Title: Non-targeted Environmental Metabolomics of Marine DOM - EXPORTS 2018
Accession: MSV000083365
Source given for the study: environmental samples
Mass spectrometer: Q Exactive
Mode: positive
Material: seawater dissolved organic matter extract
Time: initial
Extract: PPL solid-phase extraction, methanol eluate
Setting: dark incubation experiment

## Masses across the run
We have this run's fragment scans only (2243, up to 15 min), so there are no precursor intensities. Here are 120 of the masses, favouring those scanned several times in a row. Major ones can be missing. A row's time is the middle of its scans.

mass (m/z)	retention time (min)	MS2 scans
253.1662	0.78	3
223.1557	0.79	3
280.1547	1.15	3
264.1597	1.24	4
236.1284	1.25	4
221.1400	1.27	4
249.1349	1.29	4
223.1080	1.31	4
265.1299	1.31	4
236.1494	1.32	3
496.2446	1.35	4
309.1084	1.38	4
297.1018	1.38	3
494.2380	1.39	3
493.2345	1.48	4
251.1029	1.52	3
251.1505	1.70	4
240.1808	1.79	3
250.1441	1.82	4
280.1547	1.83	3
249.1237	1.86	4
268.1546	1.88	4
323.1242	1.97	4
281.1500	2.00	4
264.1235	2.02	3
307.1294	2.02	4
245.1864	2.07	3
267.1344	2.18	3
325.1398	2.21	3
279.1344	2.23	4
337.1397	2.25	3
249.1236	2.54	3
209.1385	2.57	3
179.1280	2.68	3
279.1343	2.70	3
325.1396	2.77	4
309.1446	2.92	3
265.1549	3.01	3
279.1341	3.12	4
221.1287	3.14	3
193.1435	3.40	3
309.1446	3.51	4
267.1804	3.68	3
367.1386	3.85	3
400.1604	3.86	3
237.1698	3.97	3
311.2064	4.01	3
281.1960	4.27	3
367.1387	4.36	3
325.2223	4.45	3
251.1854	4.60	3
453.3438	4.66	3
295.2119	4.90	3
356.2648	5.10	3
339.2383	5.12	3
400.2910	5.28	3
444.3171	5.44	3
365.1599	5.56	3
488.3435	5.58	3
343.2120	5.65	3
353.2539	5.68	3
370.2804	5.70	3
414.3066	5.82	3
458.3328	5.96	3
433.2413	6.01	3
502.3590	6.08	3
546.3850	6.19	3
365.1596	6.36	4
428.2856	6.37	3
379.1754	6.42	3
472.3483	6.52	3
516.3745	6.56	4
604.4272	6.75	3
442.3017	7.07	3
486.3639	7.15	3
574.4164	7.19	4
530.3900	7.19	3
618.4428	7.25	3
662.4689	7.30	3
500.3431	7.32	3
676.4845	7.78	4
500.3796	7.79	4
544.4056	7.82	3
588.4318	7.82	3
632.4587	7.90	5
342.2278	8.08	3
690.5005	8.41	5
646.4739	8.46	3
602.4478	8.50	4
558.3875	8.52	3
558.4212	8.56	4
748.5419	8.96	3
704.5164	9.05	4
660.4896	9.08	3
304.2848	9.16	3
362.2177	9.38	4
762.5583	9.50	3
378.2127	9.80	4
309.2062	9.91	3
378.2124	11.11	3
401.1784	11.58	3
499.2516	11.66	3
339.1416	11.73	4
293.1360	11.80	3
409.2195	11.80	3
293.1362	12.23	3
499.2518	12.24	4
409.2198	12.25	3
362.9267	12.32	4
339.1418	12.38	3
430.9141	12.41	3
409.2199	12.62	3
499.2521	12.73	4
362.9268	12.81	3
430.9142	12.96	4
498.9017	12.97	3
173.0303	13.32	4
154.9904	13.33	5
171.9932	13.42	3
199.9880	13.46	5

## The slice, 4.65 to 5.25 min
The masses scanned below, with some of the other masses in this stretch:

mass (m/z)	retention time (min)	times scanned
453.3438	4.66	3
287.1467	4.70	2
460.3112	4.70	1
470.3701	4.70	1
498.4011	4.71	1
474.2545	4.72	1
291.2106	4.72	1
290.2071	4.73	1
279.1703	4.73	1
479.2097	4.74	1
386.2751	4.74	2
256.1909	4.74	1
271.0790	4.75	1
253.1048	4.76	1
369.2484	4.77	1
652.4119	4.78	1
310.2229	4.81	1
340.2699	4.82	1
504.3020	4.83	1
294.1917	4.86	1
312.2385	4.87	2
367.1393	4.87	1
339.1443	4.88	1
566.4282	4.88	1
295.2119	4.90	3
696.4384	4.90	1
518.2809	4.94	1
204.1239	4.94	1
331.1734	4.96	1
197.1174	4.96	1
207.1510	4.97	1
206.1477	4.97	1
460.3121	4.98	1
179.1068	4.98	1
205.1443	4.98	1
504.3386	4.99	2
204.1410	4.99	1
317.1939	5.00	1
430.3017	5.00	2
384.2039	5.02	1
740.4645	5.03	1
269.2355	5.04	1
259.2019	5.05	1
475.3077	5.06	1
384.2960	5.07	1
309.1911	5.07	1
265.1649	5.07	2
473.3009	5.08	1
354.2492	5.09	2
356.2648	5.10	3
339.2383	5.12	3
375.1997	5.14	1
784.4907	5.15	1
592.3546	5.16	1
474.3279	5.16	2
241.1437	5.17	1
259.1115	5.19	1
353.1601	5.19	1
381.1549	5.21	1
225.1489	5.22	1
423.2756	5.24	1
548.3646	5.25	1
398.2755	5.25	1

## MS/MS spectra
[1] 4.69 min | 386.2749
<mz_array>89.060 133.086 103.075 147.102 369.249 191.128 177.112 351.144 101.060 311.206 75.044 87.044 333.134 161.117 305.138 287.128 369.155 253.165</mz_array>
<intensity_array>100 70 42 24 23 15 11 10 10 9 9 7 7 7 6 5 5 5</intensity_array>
Ion C17H40NO8+, likely [M+NH4]+ of C17H36O8; structure open. (p = 0.93).
Assigned peaks: m/z 75.044 C3H7O2+; m/z 87.044 C4H7O2+; m/z 89.060 C4H9O2+; m/z 101.060 C5H9O2+; m/z 103.075 C5H11O2+; m/z 133.086 C6H13O3+; m/z 147.102 C7H15O3+; m/z 161.117 C8H17O3+; m/z 177.112 C8H17O4+; m/z 191.128 C9H19O4+; m/z 253.165 C11H25O6+; m/z 311.206 C14H31O7+ loss of C3H9NO; m/z 369.249 C17H37O8+ loss of NH3

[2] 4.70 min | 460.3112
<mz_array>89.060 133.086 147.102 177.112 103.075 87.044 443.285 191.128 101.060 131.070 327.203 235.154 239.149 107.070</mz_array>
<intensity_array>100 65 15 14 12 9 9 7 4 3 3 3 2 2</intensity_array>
Ion C20H46NO10+, likely [M+NH4]+ of C20H42O10; structure open. (p = 0.98).
Candidates for C20H42O10 [M+NH4]+, with the chance of each: CC(O)COC(C)COCCOCCOCCOCCOCCOCCOCCO (in silico) (9%); CC(CO)OCC(C)OCCOCCOCCOCCOCCOCCOCCO (in silico) (6%); other (85%)
Assigned peaks: m/z 87.044 C4H7O2+; m/z 89.060 C4H9O2+; m/z 101.060 C5H9O2+; m/z 103.075 C5H11O2+; m/z 133.086 C6H13O3+; m/z 147.102 C7H15O3+; m/z 177.112 C8H17O4+; m/z 191.128 C9H19O4+; m/z 443.285 C20H43O10+ loss of NH3

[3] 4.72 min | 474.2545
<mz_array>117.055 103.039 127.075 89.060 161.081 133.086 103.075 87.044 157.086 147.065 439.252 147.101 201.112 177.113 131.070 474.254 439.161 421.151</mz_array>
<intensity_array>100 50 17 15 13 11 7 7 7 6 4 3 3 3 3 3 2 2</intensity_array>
Tentatively COC(=O)COCCOCCOCCOCCOCCOCCOCCOCC(=O)O or a related isomer (C19H36O12, [M+NH4]+). (p = 0.51).
Candidates for C19H36O12 [M+NH4]+, with the chance of each: COC(=O)COCCOCCOCCOCCOCCOCCOCCOCC(=O)O (21%); other (79%)
Assigned peaks: m/z 87.044 C4H7O2+; m/z 89.060 C4H9O2+; m/z 103.039 C4H7O3+; m/z 103.075 C5H11O2+; m/z 117.055 C5H9O3+; m/z 127.075 C7H11O2+; m/z 133.086 C6H13O3+; m/z 147.065 C6H11O4+; m/z 157.086 C8H13O3+; m/z 161.081 C7H13O4+; m/z 474.254 C19H40NO12+ (precursor)

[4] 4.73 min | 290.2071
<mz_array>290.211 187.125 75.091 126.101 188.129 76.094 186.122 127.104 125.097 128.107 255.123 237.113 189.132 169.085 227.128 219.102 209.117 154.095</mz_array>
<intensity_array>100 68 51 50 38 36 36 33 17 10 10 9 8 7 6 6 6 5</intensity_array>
No formula scored well. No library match.

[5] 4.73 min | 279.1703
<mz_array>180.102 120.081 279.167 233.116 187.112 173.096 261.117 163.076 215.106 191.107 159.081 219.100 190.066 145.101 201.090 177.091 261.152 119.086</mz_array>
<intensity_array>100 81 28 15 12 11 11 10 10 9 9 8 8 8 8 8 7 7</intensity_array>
Ion C15H23N2O3+, likely [M+H]+ of C15H22N2O3; structure open. (p = 0.93).
Assigned peaks: m/z 119.086 C9H11+; m/z 120.081 C8H10N+; m/z 145.101 C11H13+; m/z 159.081 C11H11O+; m/z 163.076 C10H11O2+; m/z 173.096 C12H13O+; m/z 177.091 C11H13O2+; m/z 180.102 C10H14NO2+ loss of C5H9NO; m/z 187.112 C13H15O+ loss of C2H8N2O2; m/z 191.107 C12H15O2+ loss of C3H8N2O; m/z 215.106 C14H15O2+; m/z 279.167 C15H23N2O3+ (precursor)

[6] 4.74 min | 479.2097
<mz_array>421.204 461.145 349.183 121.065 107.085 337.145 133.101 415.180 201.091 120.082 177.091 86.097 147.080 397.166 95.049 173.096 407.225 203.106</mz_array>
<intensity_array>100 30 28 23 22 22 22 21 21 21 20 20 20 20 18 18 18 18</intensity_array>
Comes out with scan 3, and the two masses fit one molecule, C19H36O12, as [M+NH4]+ there and [M+Na]+ here. Going by this scan only: Fragments with one fitting formula: 133.101 C10H13+, 121.065 C8H9O+, 107.085 C8H11+, 95.049 C6H7O+, 86.097 C5H12N+. Commonly read as 86.097 (leucine or isoleucine immonium), though other structures fit. No formula scored well. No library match.

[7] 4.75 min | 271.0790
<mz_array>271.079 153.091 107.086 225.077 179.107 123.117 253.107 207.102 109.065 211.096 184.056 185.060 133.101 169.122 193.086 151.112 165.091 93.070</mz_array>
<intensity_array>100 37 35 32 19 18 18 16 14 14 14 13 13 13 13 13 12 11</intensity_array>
Fragments with one fitting formula: 133.101 C10H13+, 109.065 C7H9O+, 107.086 C8H11+, 93.070 C7H9+. No formula scored well. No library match.

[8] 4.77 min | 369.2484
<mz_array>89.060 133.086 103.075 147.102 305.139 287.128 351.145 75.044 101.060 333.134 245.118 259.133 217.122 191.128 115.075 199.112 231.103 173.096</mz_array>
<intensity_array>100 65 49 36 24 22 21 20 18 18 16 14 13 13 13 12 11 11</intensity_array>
Elutes with scan 1, and together they fit one molecule, C17H36O8, as [M+NH4]+ there and [M+H]+ here. That would make the ion C17H37O8+.
Assigned peaks: m/z 75.044 C3H7O2+; m/z 89.060 C4H9O2+; m/z 101.060 C5H9O2+; m/z 103.075 C5H11O2+; m/z 115.075 C6H11O2+; m/z 133.086 C6H13O3+; m/z 147.102 C7H15O3+; m/z 173.096 C12H13O+; m/z 191.128 C9H19O4+; m/z 199.112 C14H15O+

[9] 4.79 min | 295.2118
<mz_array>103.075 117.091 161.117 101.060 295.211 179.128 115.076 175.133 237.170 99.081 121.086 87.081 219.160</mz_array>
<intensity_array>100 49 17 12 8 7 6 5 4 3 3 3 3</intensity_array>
Ion C14H31O6+, likely [M+H]+ of C14H30O6; structure open. (p = 0.99).
Candidates for C14H30O6 [M+H]+, with the chance of each: CC(O)COC(C)COC(C)COC(C)COCCO (in silico) (14%); CC(O)COCC(C)OCCOC(C)COCC(C)O (3%); other (83%)
Assigned peaks: m/z 101.060 C5H9O2+; m/z 103.075 C5H11O2+; m/z 115.076 C6H11O2+; m/z 117.091 C6H13O2+; m/z 161.117 C8H17O3+; m/z 175.133 C9H19O3+; m/z 179.128 C8H19O4+; m/z 237.170 C11H25O5+ loss of C3H6O; m/z 295.211 C14H31O6+ (precursor)

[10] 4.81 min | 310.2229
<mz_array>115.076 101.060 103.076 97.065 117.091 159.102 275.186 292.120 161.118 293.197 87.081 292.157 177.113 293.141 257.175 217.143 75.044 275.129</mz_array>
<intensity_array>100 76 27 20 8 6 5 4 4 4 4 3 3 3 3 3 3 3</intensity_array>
Ion C14H32NO6+, likely [M+NH4]+ of C14H28O6; structure open. (p = 0.97).
Assigned peaks: m/z 97.065 C6H9O+; m/z 101.060 C5H9O2+; m/z 103.076 C5H11O2+; m/z 115.076 C6H11O2+; m/z 117.091 C6H13O2+; m/z 159.102 C8H15O3+; m/z 161.118 C8H17O3+; m/z 275.186 C14H27O5+ loss of H2O + NH3

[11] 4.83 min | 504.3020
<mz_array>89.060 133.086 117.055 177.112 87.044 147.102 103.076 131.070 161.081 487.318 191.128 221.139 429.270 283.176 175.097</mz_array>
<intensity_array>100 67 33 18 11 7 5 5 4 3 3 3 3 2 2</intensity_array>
Ion C21H46NO12+, likely [M+NH4]+ of C21H42O12; structure open. (p = 0.95).
Candidates for C21H42O12 [M+NH4]+, with the chance of each: O=C(O)CCOCCOCCOCCOCCOCCOCCOCCOCCOCCO (14%); COC(=O)COCCOCCOCCOCCOCCOCCOCCOCCOCCO (7%); other (79%)
Assigned peaks: m/z 87.044 C4H7O2+; m/z 89.060 C4H9O2+; m/z 103.076 C5H11O2+; m/z 117.055 C5H9O3+; m/z 131.070 C6H11O3+; m/z 133.086 C6H13O3+; m/z 147.102 C7H15O3+; m/z 161.081 C7H13O4+; m/z 177.112 C8H17O4+

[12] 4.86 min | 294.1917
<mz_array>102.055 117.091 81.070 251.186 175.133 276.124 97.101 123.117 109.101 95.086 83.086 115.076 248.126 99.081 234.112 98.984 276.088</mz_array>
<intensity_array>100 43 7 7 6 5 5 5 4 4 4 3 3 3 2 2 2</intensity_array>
Tentative formulas, best first: C13H28NO6+ 0.53. Assuming C13H28NO6+: fragments: 251.186 C12H27O5+, 175.133 C9H19O3+, 123.117 C9H15+, 117.091 C6H13O2+, 109.101 C8H13+, 97.101 C7H13+, 81.070 C6H9+. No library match.

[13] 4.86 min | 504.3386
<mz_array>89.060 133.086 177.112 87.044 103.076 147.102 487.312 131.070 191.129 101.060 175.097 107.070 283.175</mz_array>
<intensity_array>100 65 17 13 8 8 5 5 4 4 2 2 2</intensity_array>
Tentatively OCCOCCOCCOCCOCCCCOCCOCCOCCOCCOCCO or a related isomer (C22H46O11, [M+NH4]+). (p = 0.52).
Assigned peaks: m/z 87.044 C4H7O2+; m/z 89.060 C4H9O2+; m/z 103.076 C5H11O2+; m/z 131.070 C6H11O3+; m/z 133.086 C6H13O3+; m/z 147.102 C7H15O3+; m/z 177.112 C8H17O4+; m/z 487.312 C22H47O11+ loss of NH3

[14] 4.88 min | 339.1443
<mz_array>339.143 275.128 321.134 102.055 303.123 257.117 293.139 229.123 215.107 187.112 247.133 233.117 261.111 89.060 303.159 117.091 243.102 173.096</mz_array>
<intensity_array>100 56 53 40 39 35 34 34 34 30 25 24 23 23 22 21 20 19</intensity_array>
Ion C17H23O7+, likely [M+H]+ of C17H22O7; structure open. (p = 0.92).
Assigned peaks: m/z 89.060 C4H9O2+; m/z 117.091 C6H13O2+; m/z 173.096 C12H13O+; m/z 187.112 C13H15O+; m/z 215.107 C14H15O2+; m/z 229.123 C15H17O2+; m/z 233.117 C14H17O3+; m/z 243.102 C15H15O3+; m/z 247.133 C15H19O3+ loss of C2H4O4; m/z 257.117 C16H17O3+; m/z 275.128 C16H19O4+ loss of CH2O2 + H2O; m/z 293.139 C16H21O5+ loss of CH2O2; m/z 303.123 C17H19O5+ loss of 2 H2O; m/z 321.134 C17H21O6+ loss of H2O; m/z 339.143 C17H23O7+ (precursor)

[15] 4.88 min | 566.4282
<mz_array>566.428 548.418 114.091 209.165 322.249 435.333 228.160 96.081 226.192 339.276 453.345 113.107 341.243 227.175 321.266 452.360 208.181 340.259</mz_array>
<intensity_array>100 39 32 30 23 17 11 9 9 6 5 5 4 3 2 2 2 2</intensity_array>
Tentatively O=C1CCCCCNC(=O)CCCCCNC(=O)CCCCCNC(=O)CCCCCNC(=O)CCCCCN1 (C30H55N5O5, [M+H]+). (p = 0.58).
Candidates for C30H55N5O5 [M+H]+, with the chance of each: O=C1CCCCCNC(=O)CCCCCNC(=O)CCCCCNC(=O)CCCCCNC(=O)CCCCCN1 (58%); other (42%)
Assigned peaks: m/z 96.081 C6H10N+; m/z 113.107 C6H13N2+; m/z 114.091 C6H12NO+; m/z 208.181 C12H22N3+; m/z 209.165 C12H21N2O+; m/z 226.192 C12H24N3O+; m/z 227.175 C12H23N2O2+; m/z 228.160 C12H22NO3+; m/z 321.266 C18H33N4O+; m/z 322.249 C18H32N3O2+; m/z 339.276 C18H35N4O2+; m/z 340.259 C18H34N3O3+; m/z 341.243 C18H33N2O4+; m/z 435.333 C24H43N4O3+; m/z 452.360 C24H46N5O3+; m/z 453.345 C24H45N4O4+; m/z 548.418 C30H54N5O4+ loss of H2O; m/z 566.428 C30H56N5O5+ (precursor)

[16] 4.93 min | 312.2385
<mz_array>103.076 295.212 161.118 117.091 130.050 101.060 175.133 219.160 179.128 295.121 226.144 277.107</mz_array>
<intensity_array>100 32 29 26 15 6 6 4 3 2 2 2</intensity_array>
Comes out with scan 9, and together they fit one molecule, C14H30O6, as [M+H]+ there and [M+NH4]+ here. The ion is then C14H34NO6+.
Candidates for C14H30O6 [M+NH4]+, with the chance of each: OCCCOCCCOCCCOCCOCCCO (in silico) (10%); OCCCOCCCOCCCOCCCOCCO (in silico) (3%); other (87%)
Assigned peaks: m/z 101.060 C5H9O2+; m/z 103.076 C5H11O2+; m/z 117.091 C6H13O2+; m/z 161.118 C8H17O3+; m/z 219.160 C11H23O4+; m/z 295.212 C14H31O6+ loss of NH3

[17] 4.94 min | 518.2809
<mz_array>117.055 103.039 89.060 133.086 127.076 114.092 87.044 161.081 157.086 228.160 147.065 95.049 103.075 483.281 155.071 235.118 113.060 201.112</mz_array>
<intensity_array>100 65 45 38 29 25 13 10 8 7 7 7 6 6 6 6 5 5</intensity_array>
Ion formula C21H44NO13+; adduct and structure open. (p = 1.00).
Assigned peaks: m/z 87.044 C4H7O2+; m/z 89.060 C4H9O2+; m/z 95.049 C6H7O+; m/z 103.039 C4H7O3+; m/z 103.075 C5H11O2+; m/z 113.060 C6H9O2+; m/z 117.055 C5H9O3+; m/z 127.076 C7H11O2+; m/z 133.086 C6H13O3+; m/z 147.065 C6H11O4+; m/z 155.071 C8H11O3+; m/z 157.086 C8H13O3+; m/z 161.081 C7H13O4+; m/z 201.112 C10H17O4+; m/z 228.160 C12H22NO3+; m/z 235.118 C10H19O6+

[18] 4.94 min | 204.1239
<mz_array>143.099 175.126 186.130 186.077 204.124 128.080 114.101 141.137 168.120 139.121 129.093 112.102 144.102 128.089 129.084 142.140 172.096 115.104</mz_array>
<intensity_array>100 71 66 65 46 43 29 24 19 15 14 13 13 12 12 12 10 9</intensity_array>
Best ion formula, uncertain: C9H18NO4+. May be an in-source fragment. Much of the strong signal is not assigned to this ion.

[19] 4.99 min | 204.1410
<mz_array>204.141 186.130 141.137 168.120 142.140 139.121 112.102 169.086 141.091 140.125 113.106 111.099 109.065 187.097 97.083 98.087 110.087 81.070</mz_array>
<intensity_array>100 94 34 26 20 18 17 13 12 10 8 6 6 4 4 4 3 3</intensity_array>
Precursor loses H2O to 186.130, 2 H2O to 168.120, CH2O2 + H2O to 140.125. No formula scored well. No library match.

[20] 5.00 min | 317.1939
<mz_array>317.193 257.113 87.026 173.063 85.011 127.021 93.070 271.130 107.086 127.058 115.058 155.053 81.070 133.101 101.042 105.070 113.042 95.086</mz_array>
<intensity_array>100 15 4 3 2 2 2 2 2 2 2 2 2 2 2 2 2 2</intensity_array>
Best ion formula, uncertain: C14H30NaO6+. Another ion of the same compound would help confirm this.

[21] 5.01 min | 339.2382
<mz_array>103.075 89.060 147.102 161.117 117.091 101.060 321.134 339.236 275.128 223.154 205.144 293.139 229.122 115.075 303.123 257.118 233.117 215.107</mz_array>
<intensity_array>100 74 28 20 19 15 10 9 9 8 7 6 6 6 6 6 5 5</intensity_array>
Ion C16H35O7+, likely [M+H]+ of C16H34O7; structure open. (p = 0.96).
Assigned peaks: m/z 89.060 C4H9O2+; m/z 101.060 C5H9O2+; m/z 103.075 C5H11O2+; m/z 115.075 C6H11O2+; m/z 117.091 C6H13O2+; m/z 147.102 C7H15O3+; m/z 161.117 C8H17O3+; m/z 205.144 C10H21O4+; m/z 223.154 C10H23O5+; m/z 339.236 C16H35O7+ (precursor)

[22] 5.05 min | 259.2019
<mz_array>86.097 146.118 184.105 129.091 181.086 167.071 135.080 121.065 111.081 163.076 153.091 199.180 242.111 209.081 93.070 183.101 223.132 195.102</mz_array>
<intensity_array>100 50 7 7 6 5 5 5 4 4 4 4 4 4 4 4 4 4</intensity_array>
Likely Leu-leu-ome, COC(=O)C(CC(C)C)NC(=O)C(N)CC(C)C or a close isomer (C13H26N2O3, [M+H]+). (p = 0.72).
Candidates for C13H26N2O3 [M+H]+, with the chance of each: Leu-leu-ome, COC(=O)C(CC(C)C)NC(=O)C(N)CC(C)C (48%); other (52%)
Assigned peaks: m/z 86.097 C5H12N+; m/z 111.081 C7H11O+; m/z 121.065 C8H9O+; m/z 129.091 C7H13O2+; m/z 135.080 C9H11O+; m/z 146.118 C7H16NO2+; m/z 199.180 C11H23N2O+ loss of C2H4O2

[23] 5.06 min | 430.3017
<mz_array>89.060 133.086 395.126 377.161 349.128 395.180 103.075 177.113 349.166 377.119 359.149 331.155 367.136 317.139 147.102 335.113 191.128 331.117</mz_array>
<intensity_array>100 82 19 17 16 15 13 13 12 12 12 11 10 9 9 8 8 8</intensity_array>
Ion C19H44NO9+, likely [M+NH4]+ of C19H40O9; structure open. (p = 0.96).
Assigned peaks: m/z 89.060 C4H9O2+; m/z 103.075 C5H11O2+; m/z 133.086 C6H13O3+; m/z 147.102 C7H15O3+; m/z 177.113 C8H17O4+; m/z 191.128 C9H19O4+

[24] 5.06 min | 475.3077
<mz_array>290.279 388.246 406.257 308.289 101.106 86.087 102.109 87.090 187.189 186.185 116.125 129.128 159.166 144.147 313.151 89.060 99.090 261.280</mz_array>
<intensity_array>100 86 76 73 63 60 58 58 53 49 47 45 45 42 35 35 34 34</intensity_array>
Fragments with one fitting formula: 89.060 C4H9O2+. Commonly read as 89.060 (polyethylene glycol unit), though other structures fit. No formula scored well. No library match.

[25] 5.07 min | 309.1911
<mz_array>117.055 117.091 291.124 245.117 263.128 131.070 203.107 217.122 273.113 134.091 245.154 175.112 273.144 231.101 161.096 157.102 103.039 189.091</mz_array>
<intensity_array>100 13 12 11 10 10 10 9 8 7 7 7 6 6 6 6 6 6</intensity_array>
Ion C14H29O7+, likely [M+H]+ of C14H28O7; structure open. (p = 0.90).
Assigned peaks: m/z 103.039 C4H7O3+; m/z 117.055 C5H9O3+; m/z 117.091 C6H13O2+; m/z 131.070 C6H11O3+; m/z 157.102 C12H13+; m/z 161.096 C11H13O+; m/z 175.112 C12H15O+

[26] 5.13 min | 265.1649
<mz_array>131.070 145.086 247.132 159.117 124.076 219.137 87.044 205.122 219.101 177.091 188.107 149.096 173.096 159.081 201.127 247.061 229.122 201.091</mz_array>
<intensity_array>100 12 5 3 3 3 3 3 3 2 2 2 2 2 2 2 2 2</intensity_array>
Ion C12H25O6+, likely [M+H]+ of C12H24O6; structure open. (p = 0.92).
Assigned peaks: m/z 131.070 C6H11O3+; m/z 145.086 C7H13O3+

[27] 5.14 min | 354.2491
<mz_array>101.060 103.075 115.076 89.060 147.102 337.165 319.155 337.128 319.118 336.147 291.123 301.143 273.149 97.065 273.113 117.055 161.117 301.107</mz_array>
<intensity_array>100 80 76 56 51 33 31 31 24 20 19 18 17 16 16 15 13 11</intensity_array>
Ion C16H36NO7+, likely [M+NH4]+ of C16H32O7; structure open. (p = 0.93).
Assigned peaks: m/z 89.060 C4H9O2+; m/z 97.065 C6H9O+; m/z 101.060 C5H9O2+; m/z 103.075 C5H11O2+; m/z 115.076 C6H11O2+; m/z 117.055 C5H9O3+; m/z 147.102 C7H15O3+; m/z 161.117 C8H17O3+

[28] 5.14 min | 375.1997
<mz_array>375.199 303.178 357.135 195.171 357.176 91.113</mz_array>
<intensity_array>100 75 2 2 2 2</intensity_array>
Ion C16H32NaO8+, likely [M+Na]+ of C16H32O8; structure open. Another ion of the same compound would help confirm this. (p = 0.80).
Assigned peaks: m/z 303.178 C13H28NaO6+ loss of C3H4O2; m/z 375.199 C16H32NaO8+ (precursor)

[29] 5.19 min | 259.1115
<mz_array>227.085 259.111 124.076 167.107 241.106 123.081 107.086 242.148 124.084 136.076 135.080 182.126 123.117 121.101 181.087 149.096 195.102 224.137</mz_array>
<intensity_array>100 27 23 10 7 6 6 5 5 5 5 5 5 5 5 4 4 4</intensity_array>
Ion C11H19N2O3S+, likely [M+H]+ of C11H18N2O3S; structure open. (p = 0.94).
Candidates for C11H18N2O3S [M+H]+, with the chance of each: COC(=O)CCCCC1SCC2NC(=O)NC21 (17%); other (83%)
Assigned peaks: m/z 107.086 C8H11+; m/z 121.101 C9H13+; m/z 123.081 C8H11O+; m/z 123.117 C9H15+; m/z 124.076 C7H10NO+; m/z 135.080 C9H11O+; m/z 136.076 C8H10NO+; m/z 149.096 C10H13O+; m/z 167.107 C10H15O2+ loss of CH4N2OS; m/z 181.087 C10H13O3+ loss of CH6N2S; m/z 227.085 C10H15N2O2S+ loss of CH4O; m/z 259.111 C11H19N2O3S+ (precursor)

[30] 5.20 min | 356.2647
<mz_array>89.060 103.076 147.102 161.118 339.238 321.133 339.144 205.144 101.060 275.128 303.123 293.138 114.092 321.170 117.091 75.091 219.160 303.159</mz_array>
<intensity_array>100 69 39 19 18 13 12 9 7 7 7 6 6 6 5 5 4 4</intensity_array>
Appears at about the same time as scan 21, and together they fit one molecule, C16H34O7, as [M+H]+ there and [M+NH4]+ here. That would make the ion C16H38NO7+.
Candidates for C16H34O7 [M+NH4]+, with the chance of each: OCCCOCCCOCCCOCCCOCCOCCO (in silico) (7%); CC(O)COC(C)COC(C)COC(C)COCCOCCO (4%); other (89%)
Assigned peaks: m/z 89.060 C4H9O2+; m/z 101.060 C5H9O2+; m/z 103.076 C5H11O2+; m/z 117.091 C6H13O2+; m/z 147.102 C7H15O3+; m/z 161.118 C8H17O3+; m/z 339.238 C16H35O7+ loss of NH3

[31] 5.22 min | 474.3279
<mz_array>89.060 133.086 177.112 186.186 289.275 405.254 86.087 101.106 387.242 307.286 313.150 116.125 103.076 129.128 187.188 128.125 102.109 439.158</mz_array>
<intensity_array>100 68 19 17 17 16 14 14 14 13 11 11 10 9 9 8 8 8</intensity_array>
Ion C21H48NO10+, likely [M+NH4]+ of C21H44O10; structure open. This scan alone may not settle the call. (p = 0.91).
Candidates for C21H44O10 [M+NH4]+, with the chance of each: CCOCCOCCOCCOCCOCCOCCOCCOCCOCCOC (11%); other (89%)
Assigned peaks: m/z 89.060 C4H9O2+; m/z 103.076 C5H11O2+; m/z 129.128 C8H17O+; m/z 133.086 C6H13O3+; m/z 177.112 C8H17O4+; m/z 186.186 C11H24NO+

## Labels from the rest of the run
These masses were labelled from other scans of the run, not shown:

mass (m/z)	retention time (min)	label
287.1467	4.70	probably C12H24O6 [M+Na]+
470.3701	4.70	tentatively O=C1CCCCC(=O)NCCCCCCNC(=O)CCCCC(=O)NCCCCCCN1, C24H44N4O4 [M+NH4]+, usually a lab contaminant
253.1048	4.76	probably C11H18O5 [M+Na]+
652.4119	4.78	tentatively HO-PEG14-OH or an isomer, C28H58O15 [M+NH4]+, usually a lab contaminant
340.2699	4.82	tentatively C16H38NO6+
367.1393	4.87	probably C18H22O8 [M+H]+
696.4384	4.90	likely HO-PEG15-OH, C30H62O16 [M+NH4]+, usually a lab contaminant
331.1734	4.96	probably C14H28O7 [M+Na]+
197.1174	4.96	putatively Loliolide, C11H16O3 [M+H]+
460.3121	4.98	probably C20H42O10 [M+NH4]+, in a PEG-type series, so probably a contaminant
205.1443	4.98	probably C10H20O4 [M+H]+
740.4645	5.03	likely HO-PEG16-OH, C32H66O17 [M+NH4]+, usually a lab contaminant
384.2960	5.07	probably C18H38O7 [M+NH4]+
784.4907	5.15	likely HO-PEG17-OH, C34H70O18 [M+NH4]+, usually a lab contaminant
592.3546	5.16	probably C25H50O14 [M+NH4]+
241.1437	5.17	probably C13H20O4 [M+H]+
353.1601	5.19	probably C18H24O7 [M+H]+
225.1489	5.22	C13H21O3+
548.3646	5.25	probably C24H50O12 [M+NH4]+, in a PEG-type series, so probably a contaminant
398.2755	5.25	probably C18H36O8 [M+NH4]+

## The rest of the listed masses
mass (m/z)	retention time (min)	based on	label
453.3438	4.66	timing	probably [M+H]+ of the molecule that gives 470.3701 (tentatively O=C1CCCCC(=O)NCCCCCCNC(=O)CCCCC(=O)NCCCCCCN1), usually a lab contaminant
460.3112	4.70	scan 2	probably C20H42O10 [M+NH4]+, in a PEG-type series, so probably a contaminant
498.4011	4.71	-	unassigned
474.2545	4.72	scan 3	tentatively COC(=O)COCCOCCOCCOCCOCCOCCOCCOCC(=O)O or an isomer, C19H36O12 [M+NH4]+, usually a lab contaminant
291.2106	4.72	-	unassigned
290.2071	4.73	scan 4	unassigned
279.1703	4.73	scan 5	probably C15H22N2O3 [M+H]+
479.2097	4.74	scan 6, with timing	probably [M+Na]+ of the molecule that gives 474.2545 (tentatively COC(=O)COCCOCCOCCOCCOCCOCCOCCOCC(=O)O or an isomer), usually a lab contaminant
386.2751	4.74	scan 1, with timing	probably [M+NH4]+ of the molecule that gives 369.2484 (C17H36O8)
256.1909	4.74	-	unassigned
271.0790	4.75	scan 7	unassigned
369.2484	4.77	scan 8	probably C17H36O8 [M+H]+
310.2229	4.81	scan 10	probably C14H28O6 [M+NH4]+
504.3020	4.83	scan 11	probably C21H42O12 [M+NH4]+, in a PEG-type series, so probably a contaminant
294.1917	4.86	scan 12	unassigned
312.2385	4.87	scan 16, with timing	probably [M+NH4]+ of the molecule that gives 295.2119 (C14H30O6)
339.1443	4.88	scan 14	probably C17H22O7 [M+H]+
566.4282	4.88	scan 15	tentatively O=C1CCCCCNC(=O)CCCCCNC(=O)CCCCCNC(=O)CCCCCNC(=O)CCCCCN1, C30H55N5O5 [M+H]+, usually a lab contaminant
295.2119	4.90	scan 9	probably C14H30O6 [M+H]+
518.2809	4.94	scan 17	C21H44NO13+
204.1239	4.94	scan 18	tentatively C9H18NO4+ (the spectrum may be mixed)
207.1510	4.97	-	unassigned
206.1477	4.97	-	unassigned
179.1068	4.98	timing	probably [M+H-H2O]+ of the molecule that gives 197.1174 (putatively Loliolide)
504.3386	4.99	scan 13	tentatively OCCOCCOCCOCCOCCCCOCCOCCOCCOCCOCCO or an isomer, C22H46O11 [M+NH4]+, usually a lab contaminant
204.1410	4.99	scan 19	unassigned
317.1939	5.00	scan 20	tentatively C14H30NaO6+
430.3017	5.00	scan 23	probably C19H40O9 [M+NH4]+, in a PEG-type series, so probably a contaminant
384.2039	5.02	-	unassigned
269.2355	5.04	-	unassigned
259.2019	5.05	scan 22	likely Leu-leu-ome or an isomer, C13H26N2O3 [M+H]+
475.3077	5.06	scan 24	unassigned
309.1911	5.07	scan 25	probably C14H28O7 [M+H]+
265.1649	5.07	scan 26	probably C12H24O6 [M+H]+
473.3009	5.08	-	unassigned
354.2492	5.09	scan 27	probably C16H32O7 [M+NH4]+
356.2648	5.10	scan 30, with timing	probably [M+NH4]+ of the molecule that gives 339.2383 (C16H34O7)
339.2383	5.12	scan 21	probably C16H34O7 [M+H]+
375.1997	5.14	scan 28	probably C16H32O8 [M+Na]+
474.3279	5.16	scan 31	probably C21H44O10 [M+NH4]+, in a PEG-type series, so probably a contaminant
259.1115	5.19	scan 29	probably C11H18N2O3S [M+H]+
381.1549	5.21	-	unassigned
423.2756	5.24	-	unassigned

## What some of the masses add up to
- At 4.70 min, 2 masses probably come from one molecule, tentatively O=C1CCCCC(=O)NCCCCCCNC(=O)CCCCC(=O)NCCCCCCN1 (C24H44N4O4), usually a lab contaminant: 470.3701 [M+NH4]+ and 453.3438 [M+H]+.
- At 4.72 min, 2 masses probably come from one molecule, tentatively COC(=O)COCCOCCOCCOCCOCCOCCOCCOCC(=O)O or an isomer (C19H36O12), usually a lab contaminant: 474.2545 [M+NH4]+ and 479.2097 [M+Na]+.
- At 4.77 min, 2 masses probably come from one molecule, C17H36O8: 369.2484 [M+H]+ and 386.2751 [M+NH4]+.
- At 4.90 min, 2 masses probably come from one molecule, C14H30O6: 295.2119 [M+H]+ and 312.2385 [M+NH4]+.
- At 4.96 min, 2 masses probably come from one molecule, putatively Loliolide (C11H16O3): 197.1174 [M+H]+ and 179.1068 [M+H-H2O]+.
- At 5.12 min, 2 masses probably come from one molecule, C16H34O7: 339.2383 [M+H]+ and 356.2648 [M+NH4]+.